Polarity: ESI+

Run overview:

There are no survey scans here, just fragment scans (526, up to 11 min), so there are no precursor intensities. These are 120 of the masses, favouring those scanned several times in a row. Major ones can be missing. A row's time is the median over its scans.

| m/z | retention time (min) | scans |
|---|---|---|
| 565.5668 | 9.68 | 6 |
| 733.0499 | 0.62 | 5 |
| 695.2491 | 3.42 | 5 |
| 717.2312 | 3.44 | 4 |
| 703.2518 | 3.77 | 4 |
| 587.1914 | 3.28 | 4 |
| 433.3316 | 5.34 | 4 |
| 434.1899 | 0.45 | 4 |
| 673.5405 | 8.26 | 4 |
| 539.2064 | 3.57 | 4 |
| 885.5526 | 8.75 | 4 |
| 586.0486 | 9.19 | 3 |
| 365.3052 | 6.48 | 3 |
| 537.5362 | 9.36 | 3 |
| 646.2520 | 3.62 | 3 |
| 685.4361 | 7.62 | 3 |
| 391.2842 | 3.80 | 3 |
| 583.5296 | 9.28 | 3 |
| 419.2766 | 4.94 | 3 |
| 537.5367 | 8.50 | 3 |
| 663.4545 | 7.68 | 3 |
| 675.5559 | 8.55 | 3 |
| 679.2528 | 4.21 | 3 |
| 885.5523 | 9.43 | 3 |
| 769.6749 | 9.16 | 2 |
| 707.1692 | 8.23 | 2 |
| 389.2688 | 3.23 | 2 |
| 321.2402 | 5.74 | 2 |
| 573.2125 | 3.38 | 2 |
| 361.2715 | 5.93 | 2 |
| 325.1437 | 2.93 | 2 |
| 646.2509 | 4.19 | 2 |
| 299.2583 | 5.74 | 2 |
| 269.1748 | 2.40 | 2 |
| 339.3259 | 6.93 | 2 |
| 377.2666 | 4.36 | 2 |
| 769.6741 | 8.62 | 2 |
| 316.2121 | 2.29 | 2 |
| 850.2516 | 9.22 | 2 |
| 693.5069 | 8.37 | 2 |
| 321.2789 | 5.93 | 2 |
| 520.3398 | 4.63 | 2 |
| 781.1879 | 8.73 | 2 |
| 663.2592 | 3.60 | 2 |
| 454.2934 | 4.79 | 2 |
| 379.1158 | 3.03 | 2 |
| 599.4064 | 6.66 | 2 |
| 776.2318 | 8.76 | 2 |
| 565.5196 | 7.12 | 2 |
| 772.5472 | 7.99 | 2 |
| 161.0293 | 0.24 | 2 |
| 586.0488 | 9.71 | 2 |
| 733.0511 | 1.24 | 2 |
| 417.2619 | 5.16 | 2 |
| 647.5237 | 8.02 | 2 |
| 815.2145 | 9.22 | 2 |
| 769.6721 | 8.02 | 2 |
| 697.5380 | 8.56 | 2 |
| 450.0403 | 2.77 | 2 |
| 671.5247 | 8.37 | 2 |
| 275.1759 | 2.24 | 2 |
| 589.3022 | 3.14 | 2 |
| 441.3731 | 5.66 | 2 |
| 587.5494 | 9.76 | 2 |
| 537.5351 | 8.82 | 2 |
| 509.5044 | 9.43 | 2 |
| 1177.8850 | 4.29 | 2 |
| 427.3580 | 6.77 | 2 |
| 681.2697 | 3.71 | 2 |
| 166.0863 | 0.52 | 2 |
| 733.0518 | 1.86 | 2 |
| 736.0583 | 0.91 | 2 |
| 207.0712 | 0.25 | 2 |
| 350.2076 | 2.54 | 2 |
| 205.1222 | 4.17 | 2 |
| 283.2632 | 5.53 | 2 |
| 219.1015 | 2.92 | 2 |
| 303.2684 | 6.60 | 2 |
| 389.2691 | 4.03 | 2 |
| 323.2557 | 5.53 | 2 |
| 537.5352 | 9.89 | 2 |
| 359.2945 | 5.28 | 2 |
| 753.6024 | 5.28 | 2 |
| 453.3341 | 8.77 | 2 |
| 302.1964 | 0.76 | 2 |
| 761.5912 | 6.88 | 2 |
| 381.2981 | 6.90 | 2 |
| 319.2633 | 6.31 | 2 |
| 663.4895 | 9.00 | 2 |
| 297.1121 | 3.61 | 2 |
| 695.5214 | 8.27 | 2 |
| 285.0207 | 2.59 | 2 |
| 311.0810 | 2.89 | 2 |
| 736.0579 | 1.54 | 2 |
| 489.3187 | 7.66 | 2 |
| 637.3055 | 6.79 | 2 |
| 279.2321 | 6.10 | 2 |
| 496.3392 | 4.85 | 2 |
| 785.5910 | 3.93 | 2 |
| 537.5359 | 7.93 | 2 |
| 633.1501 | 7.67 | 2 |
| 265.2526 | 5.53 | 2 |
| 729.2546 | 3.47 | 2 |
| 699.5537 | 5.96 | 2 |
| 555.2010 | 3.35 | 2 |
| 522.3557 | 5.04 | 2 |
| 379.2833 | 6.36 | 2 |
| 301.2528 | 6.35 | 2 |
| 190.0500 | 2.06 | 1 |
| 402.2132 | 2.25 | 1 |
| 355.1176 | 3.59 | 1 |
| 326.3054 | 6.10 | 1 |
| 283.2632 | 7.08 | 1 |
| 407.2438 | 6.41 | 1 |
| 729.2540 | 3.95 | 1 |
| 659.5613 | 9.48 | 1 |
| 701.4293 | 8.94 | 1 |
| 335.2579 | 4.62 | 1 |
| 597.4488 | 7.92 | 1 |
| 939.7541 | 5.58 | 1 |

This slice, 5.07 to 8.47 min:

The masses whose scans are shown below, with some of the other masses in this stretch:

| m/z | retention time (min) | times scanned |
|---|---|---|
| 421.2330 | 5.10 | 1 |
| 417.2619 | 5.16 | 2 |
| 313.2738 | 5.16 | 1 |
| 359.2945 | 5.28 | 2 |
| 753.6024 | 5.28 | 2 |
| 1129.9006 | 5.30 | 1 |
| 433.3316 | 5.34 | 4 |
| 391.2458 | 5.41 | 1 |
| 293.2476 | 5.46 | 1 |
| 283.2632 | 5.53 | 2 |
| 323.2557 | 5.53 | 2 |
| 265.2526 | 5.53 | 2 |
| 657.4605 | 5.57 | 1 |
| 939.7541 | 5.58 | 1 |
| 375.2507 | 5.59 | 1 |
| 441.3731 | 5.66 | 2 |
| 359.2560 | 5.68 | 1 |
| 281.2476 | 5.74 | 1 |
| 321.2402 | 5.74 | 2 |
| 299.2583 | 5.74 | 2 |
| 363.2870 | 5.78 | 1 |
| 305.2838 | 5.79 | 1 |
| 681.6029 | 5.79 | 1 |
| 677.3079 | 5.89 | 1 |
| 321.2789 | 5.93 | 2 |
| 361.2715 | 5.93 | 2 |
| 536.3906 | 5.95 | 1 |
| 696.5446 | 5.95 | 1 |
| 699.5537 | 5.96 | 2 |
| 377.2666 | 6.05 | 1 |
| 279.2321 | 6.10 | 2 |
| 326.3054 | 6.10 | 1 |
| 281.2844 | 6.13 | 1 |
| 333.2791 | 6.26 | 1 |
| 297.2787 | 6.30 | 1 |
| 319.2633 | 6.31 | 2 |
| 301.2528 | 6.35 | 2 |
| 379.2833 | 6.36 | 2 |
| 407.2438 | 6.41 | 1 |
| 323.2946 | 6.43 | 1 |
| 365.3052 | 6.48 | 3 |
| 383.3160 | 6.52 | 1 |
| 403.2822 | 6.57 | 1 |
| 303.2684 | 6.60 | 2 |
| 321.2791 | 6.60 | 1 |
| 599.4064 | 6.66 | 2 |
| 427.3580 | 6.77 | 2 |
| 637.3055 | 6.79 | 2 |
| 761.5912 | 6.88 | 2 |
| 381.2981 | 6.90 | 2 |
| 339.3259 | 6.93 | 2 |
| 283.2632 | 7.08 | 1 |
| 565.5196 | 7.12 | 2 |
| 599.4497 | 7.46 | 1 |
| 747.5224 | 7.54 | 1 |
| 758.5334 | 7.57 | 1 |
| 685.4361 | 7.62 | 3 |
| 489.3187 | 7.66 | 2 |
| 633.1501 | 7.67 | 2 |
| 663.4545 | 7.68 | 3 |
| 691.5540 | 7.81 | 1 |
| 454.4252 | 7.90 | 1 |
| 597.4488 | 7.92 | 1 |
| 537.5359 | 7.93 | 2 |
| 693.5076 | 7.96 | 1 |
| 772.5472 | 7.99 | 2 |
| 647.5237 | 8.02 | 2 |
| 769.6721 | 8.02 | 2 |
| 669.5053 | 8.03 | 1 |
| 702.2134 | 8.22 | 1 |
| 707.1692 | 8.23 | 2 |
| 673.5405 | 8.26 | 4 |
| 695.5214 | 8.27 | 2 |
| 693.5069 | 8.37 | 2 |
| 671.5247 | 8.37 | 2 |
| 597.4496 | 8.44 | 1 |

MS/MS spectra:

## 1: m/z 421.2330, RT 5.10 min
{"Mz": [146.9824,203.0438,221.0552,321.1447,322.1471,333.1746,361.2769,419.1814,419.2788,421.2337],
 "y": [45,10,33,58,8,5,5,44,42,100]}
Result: Ion C18H39NaO7P+, likely [M+Na]+ of C18H39O7P; structure open. Likely class: Organic phosphoric acids and derivatives.
Fragment ions:
  146.9824 = C2H5NaO4P+
  203.0438 = C6H13NaO4P+
  221.0552 = C6H15NaO5P+
  321.1447 = C12H27NaO6P+
  421.2337 = C18H39NaO7P+ precursor
Ranked candidates for C18H39O7P [M+Na]+:
  Tri(butoxyethyl)phosphate, CCCCOCCOP(=O)(OCCOCCCC)OCCOCCCC: 0.16
  none of these: 0.84

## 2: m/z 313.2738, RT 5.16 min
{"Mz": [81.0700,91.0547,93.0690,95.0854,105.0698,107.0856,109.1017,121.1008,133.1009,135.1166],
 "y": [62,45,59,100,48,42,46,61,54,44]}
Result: Ion C19H37O3+, likely [M+H]+ of C19H36O3; structure open.
Fragment ions:
  81.0700 = C6H9+
  91.0547 = C7H7+
  93.0690 = C7H9+
  95.0854 = C7H11+
  105.0698 = C8H9+
  107.0856 = C8H11+
  109.1017 = C8H13+
  121.1008 = C9H13+
  133.1009 = C10H13+
  135.1166 = C10H15+

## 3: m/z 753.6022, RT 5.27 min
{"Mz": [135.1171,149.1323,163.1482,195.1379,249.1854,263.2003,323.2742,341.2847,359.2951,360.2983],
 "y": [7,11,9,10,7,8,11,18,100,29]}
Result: Composition C48H81O6+; not identified further.
Fragment ions:
  135.1171 = C10H15+
  149.1323 = C11H17+
  163.1482 = C12H19+
  195.1379 = C12H19O2+
  249.1854 = C16H25O2+
  263.2003 = C17H27O2+
  323.2742 = C24H35+
  341.2847 = C24H37O+
  359.2951 = C24H39O2+

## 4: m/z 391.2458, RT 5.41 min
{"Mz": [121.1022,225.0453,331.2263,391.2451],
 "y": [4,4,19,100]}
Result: Best ion formula, uncertain: C21H36NaO5+.
Fragment ions:
  331.2263 = C21H31O3+
  391.2451 = C21H36NaO5+ precursor

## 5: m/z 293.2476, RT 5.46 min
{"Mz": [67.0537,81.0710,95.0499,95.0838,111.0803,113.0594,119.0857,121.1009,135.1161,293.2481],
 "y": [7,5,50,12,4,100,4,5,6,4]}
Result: Composition C19H33O2+; not identified further.
Fragment ions:
  67.0537 = C5H7+
  95.0499 = C6H7O+
  111.0803 = C7H11O+
  113.0594 = C6H9O2+
  119.0857 = C9H11+
  121.1009 = C9H13+
  135.1161 = C10H15+
  293.2481 = C19H33O2+ precursor
Ranked candidates for C19H32O2 [M+H]+:
  2-methyl-4-tetradec-13-enyl-2H-furan-5-one, C=CCCCCCCCCCCCCC1=CC(C)OC1=O: 0.07
  none of these: 0.93

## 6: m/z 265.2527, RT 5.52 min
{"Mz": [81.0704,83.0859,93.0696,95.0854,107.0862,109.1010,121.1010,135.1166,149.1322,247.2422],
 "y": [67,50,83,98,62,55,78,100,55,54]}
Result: Composition C18H33O+; not identified further.
Fragment ions:
  81.0704 = C6H9+
  83.0859 = C6H11+
  93.0696 = C7H9+
  95.0854 = C7H11+
  107.0862 = C8H11+
  109.1010 = C8H13+
  121.1010 = C9H13+
  135.1166 = C10H15+
  149.1322 = C11H17+
  247.2422 = C18H31+

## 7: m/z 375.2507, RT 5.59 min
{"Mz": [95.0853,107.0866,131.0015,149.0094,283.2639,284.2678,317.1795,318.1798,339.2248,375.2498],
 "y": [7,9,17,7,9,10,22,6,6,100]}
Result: Composition C21H36NaO4+; not identified further. Another ion of the same compound would help confirm this.

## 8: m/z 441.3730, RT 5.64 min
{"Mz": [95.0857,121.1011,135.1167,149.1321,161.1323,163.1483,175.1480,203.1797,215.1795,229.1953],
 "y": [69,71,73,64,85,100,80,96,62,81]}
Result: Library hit: Soyaspongenol C; C30H48O2; [M+H]+; CC1(C)C=CC2(C)CCC3(C)C(=CCC4C5(C)CCC(O)C(C)(CO)C5CCC43C)C2C1. Stereochemistry is not determined. Belongs to Prenol lipids.
Fragment ions:
  95.0857 = C7H11+
  121.1011 = C9H13+
  135.1167 = C10H15+
  149.1321 = C11H17+
  161.1323 = C12H17+
  163.1483 = C12H19+
  175.1480 = C13H19+
  203.1797 = C15H23+
  215.1795 = C16H23+
  229.1953 = C17H25+

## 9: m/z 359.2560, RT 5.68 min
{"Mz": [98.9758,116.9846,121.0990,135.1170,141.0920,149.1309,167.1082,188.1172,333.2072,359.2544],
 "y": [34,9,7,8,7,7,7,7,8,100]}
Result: Fragments with one fitting formula: 135.1170 C10H15+. Formula: undetermined. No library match.

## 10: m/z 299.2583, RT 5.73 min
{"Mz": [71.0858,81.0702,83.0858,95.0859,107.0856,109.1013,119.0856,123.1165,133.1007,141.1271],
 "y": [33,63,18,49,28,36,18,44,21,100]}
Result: Composition C18H35O3+; not identified further. Likely class: Fatty Acyls.
Fragment ions:
  71.0858 = C5H11+
  81.0702 = C6H9+
  83.0858 = C6H11+
  95.0859 = C7H11+
  107.0856 = C8H11+
  109.1013 = C8H13+
  119.0856 = C9H11+
  123.1165 = C9H15+
  133.1007 = C10H13+
  141.1271 = C9H17O+

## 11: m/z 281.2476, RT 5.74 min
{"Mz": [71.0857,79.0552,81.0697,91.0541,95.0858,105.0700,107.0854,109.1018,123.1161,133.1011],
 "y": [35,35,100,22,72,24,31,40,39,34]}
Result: Composition C18H33O2+; not identified further.
Fragment ions:
  71.0857 = C5H11+
  79.0552 = C6H7+
  81.0697 = C6H9+
  91.0541 = C7H7+
  95.0858 = C7H11+
  105.0700 = C8H9+
  107.0854 = C8H11+
  109.1018 = C8H13+
  123.1161 = C9H15+
  133.1011 = C10H13+

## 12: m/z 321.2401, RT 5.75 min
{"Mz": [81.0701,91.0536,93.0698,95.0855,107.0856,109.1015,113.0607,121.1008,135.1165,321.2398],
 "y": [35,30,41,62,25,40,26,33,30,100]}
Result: Composition C18H34NaO3+; not identified further.
Fragment ions:
  81.0701 = C6H9+
  91.0536 = C7H7+
  93.0698 = C7H9+
  95.0855 = C7H11+
  107.0856 = C8H11+
  109.1015 = C8H13+
  121.1008 = C9H13+
  135.1165 = C10H15+
  321.2398 = C18H34NaO3+ precursor
Ranked candidates for C18H34O3 [M+Na]+:
  rosaprostol, CCCCCCC1CCC(O)C1CCCCCCC(=O)O: 0.06
  none of these: 0.94

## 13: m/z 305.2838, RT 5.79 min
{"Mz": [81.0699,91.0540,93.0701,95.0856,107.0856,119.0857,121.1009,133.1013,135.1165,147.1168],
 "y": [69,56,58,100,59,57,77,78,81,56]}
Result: Composition C21H37O+; not identified further.
Fragment ions:
  81.0699 = C6H9+
  91.0540 = C7H7+
  93.0701 = C7H9+
  95.0856 = C7H11+
  107.0856 = C8H11+
  119.0857 = C9H11+
  121.1009 = C9H13+
  133.1013 = C10H13+
  135.1165 = C10H15+
  147.1168 = C11H15+

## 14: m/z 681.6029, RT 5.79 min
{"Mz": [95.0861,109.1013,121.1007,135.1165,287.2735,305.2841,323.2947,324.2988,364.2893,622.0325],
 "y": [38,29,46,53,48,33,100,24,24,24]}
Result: Composition C42H81O6+; not identified further.
Fragment ions:
  95.0861 = C7H11+
  109.1013 = C8H13+
  121.1007 = C9H13+
  135.1165 = C10H15+
  287.2735 = C21H35+
  305.2841 = C21H37O+
  323.2947 = C21H39O2+

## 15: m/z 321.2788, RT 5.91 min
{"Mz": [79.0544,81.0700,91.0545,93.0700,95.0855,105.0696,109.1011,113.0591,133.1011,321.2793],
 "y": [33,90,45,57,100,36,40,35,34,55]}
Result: Composition C21H37O2+; not identified further.
Fragment ions:
  79.0544 = C6H7+
  81.0700 = C6H9+
  91.0545 = C7H7+
  93.0700 = C7H9+
  95.0855 = C7H11+
  105.0696 = C8H9+
  109.1011 = C8H13+
  113.0591 = C6H9O2+
  133.1011 = C10H13+
  321.2793 = C21H37O2+ precursor

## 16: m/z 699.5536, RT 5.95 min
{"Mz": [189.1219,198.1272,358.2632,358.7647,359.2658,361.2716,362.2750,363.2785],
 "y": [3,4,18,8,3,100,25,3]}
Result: Best ion formula, uncertain: C42H76NaO6+.
Fragment ions:
  361.2716 = C21H38NaO3+

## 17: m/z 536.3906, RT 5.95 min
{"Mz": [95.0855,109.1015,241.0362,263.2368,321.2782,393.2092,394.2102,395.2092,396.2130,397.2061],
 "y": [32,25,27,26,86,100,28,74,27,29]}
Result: Fragments with one fitting formula: 109.1015 C8H13+, 95.0855 C7H11+. Formula: undetermined. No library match.

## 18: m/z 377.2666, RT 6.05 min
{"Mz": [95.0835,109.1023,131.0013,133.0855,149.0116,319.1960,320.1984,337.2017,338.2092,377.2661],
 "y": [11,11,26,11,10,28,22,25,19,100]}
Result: Best ion formula, uncertain: C21H38NaO4+. A better scan would help confirm this.

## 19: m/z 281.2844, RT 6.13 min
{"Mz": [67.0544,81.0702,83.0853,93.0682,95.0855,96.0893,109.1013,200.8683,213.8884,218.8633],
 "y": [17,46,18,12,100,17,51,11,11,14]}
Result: Ion C19H37O+, likely [M+H]+ of C19H36O; structure open.
Fragment ions:
  67.0544 = C5H7+
  81.0702 = C6H9+
  83.0853 = C6H11+
  95.0855 = C7H11+
  109.1013 = C8H13+

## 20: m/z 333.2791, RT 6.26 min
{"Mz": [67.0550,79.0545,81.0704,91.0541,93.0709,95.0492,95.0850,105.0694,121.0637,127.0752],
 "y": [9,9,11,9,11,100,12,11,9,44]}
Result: Ion C22H37O2+, likely [M+H]+ of C22H36O2; structure open.
Fragment ions:
  67.0550 = C5H7+
  79.0545 = C6H7+
  81.0704 = C6H9+
  91.0541 = C7H7+
  95.0492 = C6H7O+
  95.0850 = C7H11+
  105.0694 = C8H9+
  127.0752 = C7H11O2+
Ranked candidates for C22H36O2 [M+H]+:
  Ganaxolone, CC(=O)C1CCC2C3CCC4CC(C)(O)CCC4(C)C3CCC12C: 0.20
  none of these: 0.80

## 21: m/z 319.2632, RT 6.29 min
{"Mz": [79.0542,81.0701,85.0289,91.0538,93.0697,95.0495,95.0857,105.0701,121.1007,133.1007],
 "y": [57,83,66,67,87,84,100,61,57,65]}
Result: Composition C21H35O2+; not identified further.
Fragment ions:
  79.0542 = C6H7+
  81.0701 = C6H9+
  85.0289 = C4H5O2+
  91.0538 = C7H7+
  93.0697 = C7H9+
  95.0495 = C6H7O+
  95.0857 = C7H11+
  105.0701 = C8H9+
  121.1007 = C9H13+
  133.1007 = C10H13+

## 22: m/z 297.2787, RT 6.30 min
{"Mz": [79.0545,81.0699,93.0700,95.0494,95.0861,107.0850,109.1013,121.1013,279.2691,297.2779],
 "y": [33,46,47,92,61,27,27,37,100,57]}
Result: Ion C19H37O2+, likely [M+H]+ of C19H36O2; structure open.
Fragment ions:
  79.0545 = C6H7+
  81.0699 = C6H9+
  93.0700 = C7H9+
  95.0494 = C6H7O+
  95.0861 = C7H11+
  107.0850 = C8H11+
  109.1013 = C8H13+
  121.1013 = C9H13+
  279.2691 = C19H35O+
  297.2779 = C19H37O2+ precursor

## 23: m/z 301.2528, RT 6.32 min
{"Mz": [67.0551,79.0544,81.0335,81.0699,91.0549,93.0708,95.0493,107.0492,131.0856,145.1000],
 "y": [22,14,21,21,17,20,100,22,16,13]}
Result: Composition C21H33O+; not identified further.
Fragment ions:
  67.0551 = C5H7+
  79.0544 = C6H7+
  81.0335 = C5H5O+
  81.0699 = C6H9+
  91.0549 = C7H7+
  93.0708 = C7H9+
  95.0493 = C6H7O+
  107.0492 = C7H7O+
  131.0856 = C10H11+
Ranked candidates:
  2-[(1E,8Z,11Z)-heptadeca-1,8,11-trienyl]furan, CCCCCC=CCC=CCCCCCC=Cc1ccco1 as [M+H]+: 0.44
  1,4-Epoxy-16-hydroxyheneicos-1,3,12,14-tetraene, CCCCCC(O)C=CC=CCCCCCCCc1ccco1 as [M+H-H2O]+: 0.09
  none of these: 0.47

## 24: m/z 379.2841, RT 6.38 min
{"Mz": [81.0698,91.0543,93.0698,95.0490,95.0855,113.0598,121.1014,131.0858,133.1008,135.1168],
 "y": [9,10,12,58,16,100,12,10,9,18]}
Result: Best ion formula, uncertain: C23H39O4+.
Fragment ions:
  81.0698 = C6H9+
  91.0543 = C7H7+
  93.0698 = C7H9+
  95.0490 = C6H7O+
  95.0855 = C7H11+
  113.0598 = C6H9O2+
  121.1014 = C9H13+
  131.0858 = C10H11+
  133.1008 = C10H13+
  135.1168 = C10H15+

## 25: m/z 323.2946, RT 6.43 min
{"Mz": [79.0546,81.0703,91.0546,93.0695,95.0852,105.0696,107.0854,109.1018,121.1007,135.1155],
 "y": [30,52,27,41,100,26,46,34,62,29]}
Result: Composition C21H39O2+; not identified further.
Fragment ions:
  79.0546 = C6H7+
  81.0703 = C6H9+
  91.0546 = C7H7+
  93.0695 = C7H9+
  95.0852 = C7H11+
  105.0696 = C8H9+
  107.0854 = C8H11+
  109.1018 = C8H13+
  121.1007 = C9H13+

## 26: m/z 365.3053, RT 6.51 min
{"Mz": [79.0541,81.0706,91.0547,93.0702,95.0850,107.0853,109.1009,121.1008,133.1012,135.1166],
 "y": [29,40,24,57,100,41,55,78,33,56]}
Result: Composition C23H41O3+; not identified further.
Fragment ions:
  79.0541 = C6H7+
  81.0706 = C6H9+
  91.0547 = C7H7+
  93.0702 = C7H9+
  95.0850 = C7H11+
  107.0853 = C8H11+
  109.1009 = C8H13+
  121.1008 = C9H13+
  133.1012 = C10H13+
  135.1166 = C10H15+

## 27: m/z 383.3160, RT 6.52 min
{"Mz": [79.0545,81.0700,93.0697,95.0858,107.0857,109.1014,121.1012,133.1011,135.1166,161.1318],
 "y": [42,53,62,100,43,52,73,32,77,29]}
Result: Ion C23H43O4+, likely [M+H]+ of C23H42O4; structure open.
Fragment ions:
  79.0545 = C6H7+
  81.0700 = C6H9+
  93.0697 = C7H9+
  95.0858 = C7H11+
  107.0857 = C8H11+
  109.1014 = C8H13+
  121.1012 = C9H13+
  133.1011 = C10H13+
  135.1166 = C10H15+
  161.1318 = C12H17+

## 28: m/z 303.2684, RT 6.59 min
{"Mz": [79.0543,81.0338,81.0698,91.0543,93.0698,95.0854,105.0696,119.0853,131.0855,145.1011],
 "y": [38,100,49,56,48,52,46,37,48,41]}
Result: Composition C21H35O+; not identified further.
Fragment ions:
  79.0543 = C6H7+
  81.0338 = C5H5O+
  81.0698 = C6H9+
  91.0543 = C7H7+
  93.0698 = C7H9+
  95.0854 = C7H11+
  105.0696 = C8H9+
  119.0853 = C9H11+
  131.0855 = C10H11+
  145.1011 = C11H13+

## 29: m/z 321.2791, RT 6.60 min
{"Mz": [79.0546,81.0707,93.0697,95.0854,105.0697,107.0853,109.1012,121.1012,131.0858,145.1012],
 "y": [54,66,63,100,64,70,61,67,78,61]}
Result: Composition C21H37O2+; not identified further.
Fragment ions:
  79.0546 = C6H7+
  81.0707 = C6H9+
  93.0697 = C7H9+
  95.0854 = C7H11+
  105.0697 = C8H9+
  107.0853 = C8H11+
  109.1012 = C8H13+
  121.1012 = C9H13+
  131.0858 = C10H11+
  145.1012 = C11H13+

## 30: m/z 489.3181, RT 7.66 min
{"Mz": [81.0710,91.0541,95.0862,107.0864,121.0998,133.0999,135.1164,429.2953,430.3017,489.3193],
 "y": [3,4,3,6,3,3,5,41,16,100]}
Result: Best ion formula, uncertain: C27H46NaO6+. A better scan would help confirm this.

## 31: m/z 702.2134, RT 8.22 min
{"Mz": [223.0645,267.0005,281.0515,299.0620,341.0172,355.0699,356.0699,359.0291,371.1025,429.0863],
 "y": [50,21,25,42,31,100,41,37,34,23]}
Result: Formula: undetermined. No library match.

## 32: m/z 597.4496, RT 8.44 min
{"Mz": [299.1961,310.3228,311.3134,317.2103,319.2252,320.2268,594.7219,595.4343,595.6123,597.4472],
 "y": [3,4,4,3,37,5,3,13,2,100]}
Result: Ion C36H62NaO5+, likely [M+Na]+ of C36H62O5; structure open.
Fragment ions:
  317.2103 = C20H29O3+
  319.2252 = C18H32NaO3+
  597.4472 = C36H62NaO5+ precursor
Ranked candidates for C36H62O5 [M+Na]+:
  CCC=CCC=CCC(O)CCCCCCCCC(=O)OC(CC=CCC=CCC)CCCCCCCCC(=O)O: 0.07
  CCC=CCCC(O)CC=CCCCCCCCC(=O)OC(CC=CCCCCCCCC(=O)O)CCC=CCC: 0.04
  CCCCCC1OC1CC=CCCCCCCCC(=O)OC(=O)CCCCCCCC=CCC1OC1CCCCC (in silico): 0.03
  none of these: 0.86

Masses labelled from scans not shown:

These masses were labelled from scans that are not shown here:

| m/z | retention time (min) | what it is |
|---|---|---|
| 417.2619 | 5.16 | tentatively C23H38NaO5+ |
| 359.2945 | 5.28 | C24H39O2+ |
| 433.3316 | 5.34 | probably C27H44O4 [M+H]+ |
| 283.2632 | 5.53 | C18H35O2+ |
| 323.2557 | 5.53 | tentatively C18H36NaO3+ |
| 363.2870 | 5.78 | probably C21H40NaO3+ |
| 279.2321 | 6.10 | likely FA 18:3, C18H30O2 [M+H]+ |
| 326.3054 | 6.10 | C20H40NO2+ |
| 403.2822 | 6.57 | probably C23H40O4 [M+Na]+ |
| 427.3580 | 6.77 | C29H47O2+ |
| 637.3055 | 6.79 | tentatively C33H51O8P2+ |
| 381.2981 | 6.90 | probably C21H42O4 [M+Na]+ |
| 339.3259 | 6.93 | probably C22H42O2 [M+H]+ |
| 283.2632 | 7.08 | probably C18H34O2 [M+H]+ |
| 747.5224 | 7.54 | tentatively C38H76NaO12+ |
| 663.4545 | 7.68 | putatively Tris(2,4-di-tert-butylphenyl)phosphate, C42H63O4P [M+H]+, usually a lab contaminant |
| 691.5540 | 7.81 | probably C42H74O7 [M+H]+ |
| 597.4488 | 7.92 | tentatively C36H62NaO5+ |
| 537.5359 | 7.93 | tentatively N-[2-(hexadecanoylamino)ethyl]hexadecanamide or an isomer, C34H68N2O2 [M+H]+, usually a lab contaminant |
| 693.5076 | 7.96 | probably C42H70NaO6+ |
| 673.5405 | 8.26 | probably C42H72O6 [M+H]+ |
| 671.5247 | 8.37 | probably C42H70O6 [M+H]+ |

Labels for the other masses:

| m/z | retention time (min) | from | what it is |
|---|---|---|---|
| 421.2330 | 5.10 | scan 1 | probably C18H39O7P [M+Na]+ |
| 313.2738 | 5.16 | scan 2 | probably C19H36O3 [M+H]+ |
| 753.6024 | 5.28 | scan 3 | C48H81O6+ |
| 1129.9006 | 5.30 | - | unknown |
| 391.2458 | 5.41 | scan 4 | tentatively C21H36NaO5+ |
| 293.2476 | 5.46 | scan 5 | C19H33O2+ |
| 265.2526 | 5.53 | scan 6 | C18H33O+ |
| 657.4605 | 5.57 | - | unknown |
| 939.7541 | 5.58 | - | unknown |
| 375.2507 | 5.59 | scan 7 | probably C21H36NaO4+ |
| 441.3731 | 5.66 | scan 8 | putatively Soyaspongenol C, C30H48O2 [M+H]+ |
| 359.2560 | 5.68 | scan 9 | unknown |
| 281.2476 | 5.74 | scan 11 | C18H33O2+ |
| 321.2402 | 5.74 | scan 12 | C18H34NaO3+ |
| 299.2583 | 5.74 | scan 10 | C18H35O3+ |
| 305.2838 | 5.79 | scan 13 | C21H37O+ |
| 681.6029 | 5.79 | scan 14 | C42H81O6+ |
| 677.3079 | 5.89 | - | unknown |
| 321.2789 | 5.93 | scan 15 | C21H37O2+ |
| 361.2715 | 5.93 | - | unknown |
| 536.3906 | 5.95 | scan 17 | unknown |
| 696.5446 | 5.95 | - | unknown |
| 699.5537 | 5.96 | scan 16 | tentatively C42H76NaO6+ |
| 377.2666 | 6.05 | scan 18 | tentatively C21H38NaO4+ |
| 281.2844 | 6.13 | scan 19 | probably C19H36O [M+H]+ |
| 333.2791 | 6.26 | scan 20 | probably C22H36O2 [M+H]+ |
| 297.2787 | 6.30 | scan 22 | probably C19H36O2 [M+H]+ |
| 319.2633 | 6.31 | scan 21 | C21H35O2+ |
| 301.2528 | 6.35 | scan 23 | C21H33O+ |
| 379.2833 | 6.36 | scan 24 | tentatively C23H39O4+ |
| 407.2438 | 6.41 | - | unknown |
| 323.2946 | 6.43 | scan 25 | C21H39O2+ |
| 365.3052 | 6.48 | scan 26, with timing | probably [M+H-H2O]+ of the molecule that gives 383.3160 (C23H42O4) |
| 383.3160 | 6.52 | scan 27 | probably C23H42O4 [M+H]+ |
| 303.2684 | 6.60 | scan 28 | C21H35O+ |
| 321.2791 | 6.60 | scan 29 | C21H37O2+ |
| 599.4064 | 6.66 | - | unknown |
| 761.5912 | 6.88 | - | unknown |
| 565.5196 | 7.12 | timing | probably [2M+H]+ of the molecule that gives 283.2632 (C18H34O2) |
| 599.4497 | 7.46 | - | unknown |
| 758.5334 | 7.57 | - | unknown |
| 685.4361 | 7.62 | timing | probably [M+Na]+ of the molecule that gives 663.4545 (putatively Tris(2,4-di-tert-butylphenyl)phosphate), usually a lab contaminant |
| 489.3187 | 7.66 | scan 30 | tentatively C27H46NaO6+ |
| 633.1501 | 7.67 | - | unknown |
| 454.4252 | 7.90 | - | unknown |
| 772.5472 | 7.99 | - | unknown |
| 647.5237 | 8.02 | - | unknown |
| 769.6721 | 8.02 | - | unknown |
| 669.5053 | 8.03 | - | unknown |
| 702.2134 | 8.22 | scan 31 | unknown |
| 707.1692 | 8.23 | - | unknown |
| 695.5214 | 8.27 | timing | probably [M+Na]+ of the molecule that gives 673.5405 (C42H72O6) |
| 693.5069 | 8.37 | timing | probably [M+Na]+ of the molecule that gives 671.5247 (C42H70O6) |
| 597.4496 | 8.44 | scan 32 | probably C36H62O5 [M+Na]+ |

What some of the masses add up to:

- At 6.52 min, 2 masses probably come from one molecule, C23H42O4: 383.3160 [M+H]+ and 365.3052 [M+H-H2O]+.
- At 7.08 min, 2 masses probably come from one molecule, C18H34O2: 283.2632 [M+H]+ and 565.5196 [2M+H]+.
- At 7.68 min, 2 masses probably come from one molecule, putatively Tris(2,4-di-tert-butylphenyl)phosphate (C42H63O4P), usually a lab contaminant: 663.4545 [M+H]+ and 685.4361 [M+Na]+.
- At 8.26 min, 2 masses probably come from one molecule, C42H72O6: 673.5405 [M+H]+ and 695.5214 [M+Na]+.
- At 8.37 min, 2 masses probably come from one molecule, C42H70O6: 671.5247 [M+H]+ and 693.5069 [M+Na]+.